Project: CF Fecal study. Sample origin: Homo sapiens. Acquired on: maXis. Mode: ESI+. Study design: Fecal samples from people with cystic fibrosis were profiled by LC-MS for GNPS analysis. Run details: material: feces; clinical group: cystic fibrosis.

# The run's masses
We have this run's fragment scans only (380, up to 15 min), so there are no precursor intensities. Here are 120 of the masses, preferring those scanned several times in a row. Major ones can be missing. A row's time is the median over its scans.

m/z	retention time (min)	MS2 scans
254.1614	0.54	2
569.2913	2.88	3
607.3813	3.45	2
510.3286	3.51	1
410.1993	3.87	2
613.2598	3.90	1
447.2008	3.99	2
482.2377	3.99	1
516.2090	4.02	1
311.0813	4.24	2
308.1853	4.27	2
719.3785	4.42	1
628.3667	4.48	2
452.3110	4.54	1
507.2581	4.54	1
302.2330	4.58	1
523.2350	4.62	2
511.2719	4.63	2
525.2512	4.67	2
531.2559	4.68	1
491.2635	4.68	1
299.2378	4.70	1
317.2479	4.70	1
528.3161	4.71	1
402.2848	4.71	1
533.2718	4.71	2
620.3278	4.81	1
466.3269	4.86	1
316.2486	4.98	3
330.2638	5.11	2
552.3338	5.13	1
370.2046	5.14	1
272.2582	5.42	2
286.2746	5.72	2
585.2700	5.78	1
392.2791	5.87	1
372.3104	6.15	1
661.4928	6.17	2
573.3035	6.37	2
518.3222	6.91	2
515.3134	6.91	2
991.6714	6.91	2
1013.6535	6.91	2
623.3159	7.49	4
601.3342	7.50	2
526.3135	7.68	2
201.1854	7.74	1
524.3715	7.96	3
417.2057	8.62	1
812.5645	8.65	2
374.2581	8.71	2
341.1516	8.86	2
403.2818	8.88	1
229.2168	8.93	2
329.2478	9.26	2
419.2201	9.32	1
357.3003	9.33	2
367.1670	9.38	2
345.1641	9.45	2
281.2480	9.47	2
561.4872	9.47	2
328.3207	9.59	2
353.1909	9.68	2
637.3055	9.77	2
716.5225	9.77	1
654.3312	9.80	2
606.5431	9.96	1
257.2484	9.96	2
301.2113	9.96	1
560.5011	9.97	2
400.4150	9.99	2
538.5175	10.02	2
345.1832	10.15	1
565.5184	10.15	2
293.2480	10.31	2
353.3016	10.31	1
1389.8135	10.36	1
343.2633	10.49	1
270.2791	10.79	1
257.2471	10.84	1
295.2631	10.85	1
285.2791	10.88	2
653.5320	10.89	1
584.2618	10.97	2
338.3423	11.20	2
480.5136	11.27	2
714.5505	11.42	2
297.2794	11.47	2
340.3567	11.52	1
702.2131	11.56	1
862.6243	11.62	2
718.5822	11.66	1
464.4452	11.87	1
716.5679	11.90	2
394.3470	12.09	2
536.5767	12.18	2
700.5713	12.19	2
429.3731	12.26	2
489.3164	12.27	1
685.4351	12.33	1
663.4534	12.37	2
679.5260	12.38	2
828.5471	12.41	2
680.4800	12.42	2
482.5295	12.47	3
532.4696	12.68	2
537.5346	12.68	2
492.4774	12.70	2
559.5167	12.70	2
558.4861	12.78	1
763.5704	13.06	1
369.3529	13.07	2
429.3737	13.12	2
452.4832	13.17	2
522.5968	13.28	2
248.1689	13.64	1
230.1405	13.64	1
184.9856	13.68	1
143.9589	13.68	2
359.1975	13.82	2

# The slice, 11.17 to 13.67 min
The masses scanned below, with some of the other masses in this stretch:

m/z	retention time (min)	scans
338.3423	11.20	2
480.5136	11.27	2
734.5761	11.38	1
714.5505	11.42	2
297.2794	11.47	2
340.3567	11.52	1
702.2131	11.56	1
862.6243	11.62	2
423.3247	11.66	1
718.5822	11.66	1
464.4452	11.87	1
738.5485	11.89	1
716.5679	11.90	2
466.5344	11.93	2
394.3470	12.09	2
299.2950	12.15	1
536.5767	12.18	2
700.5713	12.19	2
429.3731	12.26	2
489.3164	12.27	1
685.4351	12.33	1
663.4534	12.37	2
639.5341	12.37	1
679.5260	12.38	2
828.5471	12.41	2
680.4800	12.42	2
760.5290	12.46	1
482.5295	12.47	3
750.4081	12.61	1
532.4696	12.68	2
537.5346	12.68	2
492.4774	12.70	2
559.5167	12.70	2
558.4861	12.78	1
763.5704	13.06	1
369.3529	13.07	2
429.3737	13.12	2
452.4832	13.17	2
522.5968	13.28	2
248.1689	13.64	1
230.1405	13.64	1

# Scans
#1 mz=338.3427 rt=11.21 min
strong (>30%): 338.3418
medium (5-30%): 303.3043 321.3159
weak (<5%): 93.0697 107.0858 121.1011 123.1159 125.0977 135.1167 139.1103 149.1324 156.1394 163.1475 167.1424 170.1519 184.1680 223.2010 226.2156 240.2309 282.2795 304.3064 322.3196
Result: Lipid FA 22:1 amide (C22H43NO, [M+H]+); chains and positions are not fixed. Confidence 0.95.
Assigned peaks:
  93.0697 C7H9+
  107.0858 C8H11+
  121.1011 C9H13+
  123.1159 C9H15+
  135.1167 C10H15+
  149.1324 C11H17+
  156.1394 C9H18NO+ loss of C13H26
  163.1475 C12H19+
  167.1424 C11H19O+ loss of C11H25N
  226.2156 C14H28NO+ loss of C8H16
  240.2309 C15H30NO+ loss of C7H14
  282.2795 C18H36NO+ loss of C4H8
  303.3043 C22H39+ loss of H2O + NH3
  321.3159 C22H41O+ loss of NH3
  338.3418 C22H44NO+ (precursor)

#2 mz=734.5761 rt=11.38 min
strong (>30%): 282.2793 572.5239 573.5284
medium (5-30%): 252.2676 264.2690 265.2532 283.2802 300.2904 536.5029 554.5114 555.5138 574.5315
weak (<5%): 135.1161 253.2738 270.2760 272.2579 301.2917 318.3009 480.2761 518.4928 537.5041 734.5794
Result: Likely formula C40H79NO10 ([M+H]+, ion C40H80NO10+). Confidence 0.99. Class: Sphingolipids.
Assigned peaks:
  252.2676 C17H34N+
  264.2690 C18H34N+
  265.2532 C18H33O+
  272.2579 C16H34NO2+
  282.2793 C18H36NO+
  300.2904 C18H38NO2+
  536.5029 C34H66NO3+ loss of C6H14O7
  554.5114 C34H68NO4+ loss of C6H12O6
  572.5239 C34H70NO5+ loss of C6H10O5
  734.5794 C40H80NO10+ (precursor)

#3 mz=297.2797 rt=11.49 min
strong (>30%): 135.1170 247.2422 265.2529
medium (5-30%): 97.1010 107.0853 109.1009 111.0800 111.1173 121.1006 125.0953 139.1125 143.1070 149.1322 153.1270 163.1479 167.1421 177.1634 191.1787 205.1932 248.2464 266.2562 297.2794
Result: Likely formula C19H36O2 ([M+H]+, ion C19H37O2+). Confidence 0.96. Class: Fatty Acyls.
Assigned peaks:
  97.1010 C7H13+
  107.0853 C8H11+
  109.1009 C8H13+ loss of C11H24O2
  111.0800 C7H11O+ loss of C12H26O
  111.1173 C8H15+ loss of C11H22O2
  121.1006 C9H13+
  125.0953 C8H13O+ loss of C11H24O
  135.1170 C10H15+
  139.1125 C9H15O+ loss of C10H22O
  143.1070 C8H15O2+ loss of C11H22
  149.1322 C11H17+
  153.1270 C10H17O+ loss of C9H20O
  163.1479 C12H19+
  167.1421 C11H19O+ loss of C8H18O
  247.2422 C18H31+
  265.2529 C18H33O+ loss of CH4O
  297.2794 C19H37O2+ (precursor)

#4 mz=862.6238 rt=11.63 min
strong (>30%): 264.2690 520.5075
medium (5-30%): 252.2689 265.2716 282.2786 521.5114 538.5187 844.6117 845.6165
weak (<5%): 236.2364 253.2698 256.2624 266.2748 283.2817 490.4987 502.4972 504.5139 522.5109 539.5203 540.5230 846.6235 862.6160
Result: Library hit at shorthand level: Hex2Cer 18:1;O2/16:0 | C46H87NO13 | [M+H]+.
Assigned peaks:
  252.2689 C17H34N+
  256.2624 C16H34NO+
  264.2690 C18H34N+
  282.2786 C18H36NO+
  490.4987 C33H64NO+
  502.4972 C34H64NO+
  504.5139 C34H66NO+
  520.5075 C34H66NO2+
  538.5187 C34H68NO3+
  844.6117 C46H86NO12+ loss of H2O
  862.6160 C46H88NO13+ (precursor)

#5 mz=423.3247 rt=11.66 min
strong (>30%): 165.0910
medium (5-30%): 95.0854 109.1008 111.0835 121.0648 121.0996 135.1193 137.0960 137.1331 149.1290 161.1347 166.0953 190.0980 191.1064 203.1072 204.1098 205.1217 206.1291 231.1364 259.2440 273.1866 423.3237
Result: Ion formula probably C29H43O2+. Confidence 0.90. Class: Prenol lipids.
Ranked candidates:
  Vatiquinone, CC(C)=CCCC(C)=CCCC(C)=CCCC(C)(O)CCC1=C(C)C(=O)C(C)=C(C)C1=O as [M+H-H2O]+, p=0.25
  CC(C)=CCCC(C)=CC=CC(C)=CCCC1(C)CCc2c(C)c(O)c(C)c(C)c2O1 as [M+H]+, p=0.17
  other, p=0.58
Assigned peaks:
  95.0854 C7H11+
  109.1008 C8H13+
  121.0648 C8H9O+
  137.0960 C9H13O+
  137.1331 C10H17+
  165.0910 C10H13O2+
  191.1064 C12H15O2+
  203.1072 C13H15O2+
  205.1217 C13H17O2+
  231.1364 C15H19O2+ loss of C14H24
  259.2440 C19H31+ loss of C10H12O2
  273.1866 C18H25O2+ loss of C11H18
  423.3237 C29H43O2+ (precursor)

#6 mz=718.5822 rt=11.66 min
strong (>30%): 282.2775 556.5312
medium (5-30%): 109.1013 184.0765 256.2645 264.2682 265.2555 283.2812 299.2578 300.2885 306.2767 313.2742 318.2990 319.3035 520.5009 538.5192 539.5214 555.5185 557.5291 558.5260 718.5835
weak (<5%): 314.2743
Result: Lipid HexCer 34:0;O3 (C40H79NO9, [M+H]+); chains and positions are not fixed. Confidence 0.94.
Assigned peaks:
  109.1013 C8H13+
  184.0765 C12H10NO+
  256.2645 C16H34NO+
  264.2682 C18H34N+
  282.2775 C18H36NO+
  299.2578 C18H35O3+
  300.2885 C18H38NO2+
  313.2742 C19H37O3+
  318.2990 C18H40NO3+
  538.5192 C34H68NO3+ loss of C6H12O6
  539.5214 C38H67O+
  556.5312 C34H70NO4+ loss of C6H10O5
  557.5291 C38H69O2+
  558.5260 C37H68NO2+
  718.5835 C40H80NO9+ (precursor)

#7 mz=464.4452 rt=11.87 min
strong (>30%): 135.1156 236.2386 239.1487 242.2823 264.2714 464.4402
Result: Cer 30:1;O2, C30H59NO3, [M+H-H2O]+; ceramide by its class-specific fragments.
Assigned peaks:
  236.2386 C16H30N+

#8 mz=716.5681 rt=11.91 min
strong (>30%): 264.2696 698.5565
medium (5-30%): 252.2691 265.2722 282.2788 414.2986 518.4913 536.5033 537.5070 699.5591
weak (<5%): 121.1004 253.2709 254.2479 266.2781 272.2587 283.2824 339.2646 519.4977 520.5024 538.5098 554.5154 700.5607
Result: Likely formula C40H77NO9 ([M+H]+, ion C40H78NO9+). Confidence 0.99. Class: Sphingolipids.
Assigned peaks:
  252.2691 C17H34N+
  264.2696 C18H34N+
  282.2788 C18H36NO+
  518.4913 C34H64NO2+ loss of C6H14O7
  536.5033 C34H66NO3+ loss of C6H12O6
  698.5565 C40H76NO8+ loss of H2O

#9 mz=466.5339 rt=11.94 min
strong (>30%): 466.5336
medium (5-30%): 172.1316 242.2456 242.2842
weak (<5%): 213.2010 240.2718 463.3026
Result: Composition C32H68N+; not identified further.

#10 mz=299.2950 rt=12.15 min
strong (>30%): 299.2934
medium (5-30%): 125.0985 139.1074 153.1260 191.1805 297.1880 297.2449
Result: Likely formula C19H38O2 ([M+H]+, ion C19H39O2+).

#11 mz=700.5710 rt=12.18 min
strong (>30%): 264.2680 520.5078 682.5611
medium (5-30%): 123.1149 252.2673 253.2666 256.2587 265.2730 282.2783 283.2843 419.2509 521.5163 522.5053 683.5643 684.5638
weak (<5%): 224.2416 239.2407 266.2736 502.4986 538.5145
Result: hexosylceramide; HexCer 18:1;O2/16:0; C40H77NO8; [M+H]+.
Assigned peaks:
  252.2673 C17H34N+
  264.2680 C18H34N+
  282.2783 C18H36NO+
  520.5078 C34H66NO2+ loss of C6H12O6
  522.5053 C37H64N+
  682.5611 C40H76NO7+ loss of H2O

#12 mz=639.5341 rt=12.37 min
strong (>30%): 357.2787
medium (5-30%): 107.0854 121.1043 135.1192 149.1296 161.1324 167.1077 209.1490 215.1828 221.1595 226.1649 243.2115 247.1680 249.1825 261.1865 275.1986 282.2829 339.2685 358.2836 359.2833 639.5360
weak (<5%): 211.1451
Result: By mass alone: 161.1324 C12H17+, 107.0854 C8H11+.

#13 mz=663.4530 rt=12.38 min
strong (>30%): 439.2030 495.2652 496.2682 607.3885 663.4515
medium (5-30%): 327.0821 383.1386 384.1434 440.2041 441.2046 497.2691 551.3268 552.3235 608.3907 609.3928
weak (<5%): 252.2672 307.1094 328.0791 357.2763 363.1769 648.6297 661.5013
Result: Neutral formula C42H63O4P ([M+H]+); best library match Tris(2,4-di-tert-butylphenyl)phosphate, SMILES CC(C)(C)c1ccc(OP(=O)(Oc2ccc(C(C)(C)C)cc2C(C)(C)C)Oc2ccc(C(C)(C)C)cc2C(C)(C)C)c(C(C)(C)C)c1. No standard was run, so an isomer is possible.
Assigned peaks:
  383.1386 C22H24O4P+
  439.2030 C26H32O4P+
  495.2652 C30H40O4P+ loss of C12H24
  551.3268 C34H48O4P+ loss of C8H16
  607.3885 C38H56O4P+ loss of C4H8
  663.4515 C42H64O4P+ (precursor)

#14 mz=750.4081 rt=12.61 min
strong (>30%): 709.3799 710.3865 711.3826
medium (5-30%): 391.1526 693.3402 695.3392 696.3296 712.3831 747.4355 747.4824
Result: Ranked ion formulas (unconfirmed): C39H60NO13+ 0.14.

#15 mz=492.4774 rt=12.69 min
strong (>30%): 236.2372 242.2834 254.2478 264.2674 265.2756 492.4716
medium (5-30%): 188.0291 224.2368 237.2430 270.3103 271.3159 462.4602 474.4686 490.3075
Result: Level 3: Cer 32:1;O2 | C32H63NO3 | [M+H-H2O]+. Only the total of carbons and double bonds is known.
Assigned peaks:
  224.2368 C15H30N+
  236.2372 C16H30N+
  242.2834 C16H36N+
  254.2478 C16H32NO+
  264.2674 C18H34N+
  474.4686 C32H60NO+ loss of H2O

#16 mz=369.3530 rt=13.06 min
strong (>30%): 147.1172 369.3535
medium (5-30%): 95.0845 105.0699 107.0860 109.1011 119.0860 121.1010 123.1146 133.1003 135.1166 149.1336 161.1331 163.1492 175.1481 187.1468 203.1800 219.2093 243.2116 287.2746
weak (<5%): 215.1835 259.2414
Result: Composition C27H45+; not identified further. Confidence 1.00.
Assigned peaks:
  95.0845 C7H11+
  105.0699 C8H9+
  107.0860 C8H11+
  109.1011 C8H13+
  119.0860 C9H11+
  121.1010 C9H13+
  133.1003 C10H13+
  135.1166 C10H15+
  147.1172 C11H15+
  149.1336 C11H17+
  161.1331 C12H17+
  163.1492 C12H19+
  175.1481 C13H19+ loss of C14H26
  203.1800 C15H23+ loss of C12H22
  219.2093 C16H27+ loss of C11H18
  243.2116 C18H27+ loss of C9H18
  259.2414 C19H31+ loss of C8H14
  287.2746 C21H35+ loss of C6H10
  369.3535 C27H45+ (precursor)

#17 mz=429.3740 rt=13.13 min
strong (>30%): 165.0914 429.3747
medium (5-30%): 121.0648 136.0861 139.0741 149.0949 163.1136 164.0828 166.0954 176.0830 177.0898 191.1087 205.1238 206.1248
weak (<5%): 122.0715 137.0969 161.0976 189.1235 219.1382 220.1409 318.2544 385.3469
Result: Likely formula C29H48O2 ([M+H]+, ion C29H49O2+). Confidence 0.72. Class: Prenol lipids.
Assigned peaks:
  121.0648 C8H9O+
  137.0969 C9H13O+
  164.0828 C10H12O2+•
  165.0914 C10H13O2+
  177.0898 C11H13O2+
  205.1238 C13H17O2+
  385.3469 C27H45O+ loss of C2H4O
  429.3747 C29H49O2+ (precursor)

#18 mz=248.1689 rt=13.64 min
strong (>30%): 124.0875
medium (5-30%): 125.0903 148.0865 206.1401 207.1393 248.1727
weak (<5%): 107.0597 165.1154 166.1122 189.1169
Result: Ranked ion formulas (unconfirmed): C12H26NO2S+ 0.13.

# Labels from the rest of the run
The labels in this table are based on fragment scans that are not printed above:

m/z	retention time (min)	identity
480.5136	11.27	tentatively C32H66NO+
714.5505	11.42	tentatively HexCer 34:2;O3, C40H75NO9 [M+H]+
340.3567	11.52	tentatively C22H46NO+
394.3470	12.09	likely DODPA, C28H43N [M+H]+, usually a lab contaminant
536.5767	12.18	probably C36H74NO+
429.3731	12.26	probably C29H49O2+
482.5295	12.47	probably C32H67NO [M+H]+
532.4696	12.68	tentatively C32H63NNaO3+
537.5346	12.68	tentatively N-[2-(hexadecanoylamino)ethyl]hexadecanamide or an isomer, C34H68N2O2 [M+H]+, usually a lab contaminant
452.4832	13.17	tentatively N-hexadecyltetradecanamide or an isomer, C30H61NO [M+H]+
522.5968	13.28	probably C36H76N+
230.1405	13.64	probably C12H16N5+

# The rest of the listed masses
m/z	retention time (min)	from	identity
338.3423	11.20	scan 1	FA 22:1 amide, C22H43NO [M+H]+, usually a lab contaminant
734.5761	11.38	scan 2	probably C40H79NO10 [M+H]+
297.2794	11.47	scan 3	probably C19H36O2 [M+H]+
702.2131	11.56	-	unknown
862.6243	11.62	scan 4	putatively Hex2Cer 18:1;O2/16:0, C46H87NO13 [M+H]+
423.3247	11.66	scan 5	tentatively C29H43O2+
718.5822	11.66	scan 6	HexCer 34:0;O3, C40H79NO9 [M+H]+
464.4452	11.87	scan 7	Cer 30:1;O2, C30H59NO3 [M+H-H2O]+
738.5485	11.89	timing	probably [M+Na]+ of the molecule that gives 716.5679 (C40H77NO9)
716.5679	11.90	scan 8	probably C40H77NO9 [M+H]+
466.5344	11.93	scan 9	probably C32H68N+
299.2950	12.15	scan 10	probably C19H38O2 [M+H]+
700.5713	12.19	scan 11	HexCer 18:1;O2/16:0, C40H77NO8 [M+H]+
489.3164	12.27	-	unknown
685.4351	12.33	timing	probably [M+Na]+ of the molecule that gives 663.4534 (putatively Tris(2,4-di-tert-butylphenyl)phosphate), usually a lab contaminant
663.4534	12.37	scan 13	putatively Tris(2,4-di-tert-butylphenyl)phosphate, C42H63O4P [M+H]+, usually a lab contaminant
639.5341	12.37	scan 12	unknown
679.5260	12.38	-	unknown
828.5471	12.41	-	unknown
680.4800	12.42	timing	probably [M+NH4]+ of the molecule that gives 663.4534 (putatively Tris(2,4-di-tert-butylphenyl)phosphate), usually a lab contaminant
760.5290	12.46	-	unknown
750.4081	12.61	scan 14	unknown
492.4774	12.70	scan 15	Cer 32:1;O2, C32H63NO3 [M+H-H2O]+
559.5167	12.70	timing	probably [M+Na]+ of the molecule that gives 537.5346 (tentatively N-[2-(hexadecanoylamino)ethyl]hexadecanamide or an isomer), usually a lab contaminant
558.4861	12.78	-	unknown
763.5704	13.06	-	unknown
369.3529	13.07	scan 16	C27H45+
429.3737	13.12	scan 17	probably C29H48O2 [M+H]+
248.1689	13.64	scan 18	unknown

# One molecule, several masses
- At 11.90 min, 2 masses probably come from one molecule, C40H77NO9: 716.5679 [M+H]+ and 738.5485 [M+Na]+.
- At 12.37 min, 3 masses probably come from one molecule, putatively Tris(2,4-di-tert-butylphenyl)phosphate (C42H63O4P), usually a lab contaminant: 663.4534 [M+H]+, 685.4351 [M+Na]+ and 680.4800 [M+NH4]+.
- At 12.68 min, 2 masses probably come from one molecule, tentatively N-[2-(hexadecanoylamino)ethyl]hexadecanamide or an isomer (C34H68N2O2), usually a lab contaminant: 537.5346 [M+H]+ and 559.5167 [M+Na]+.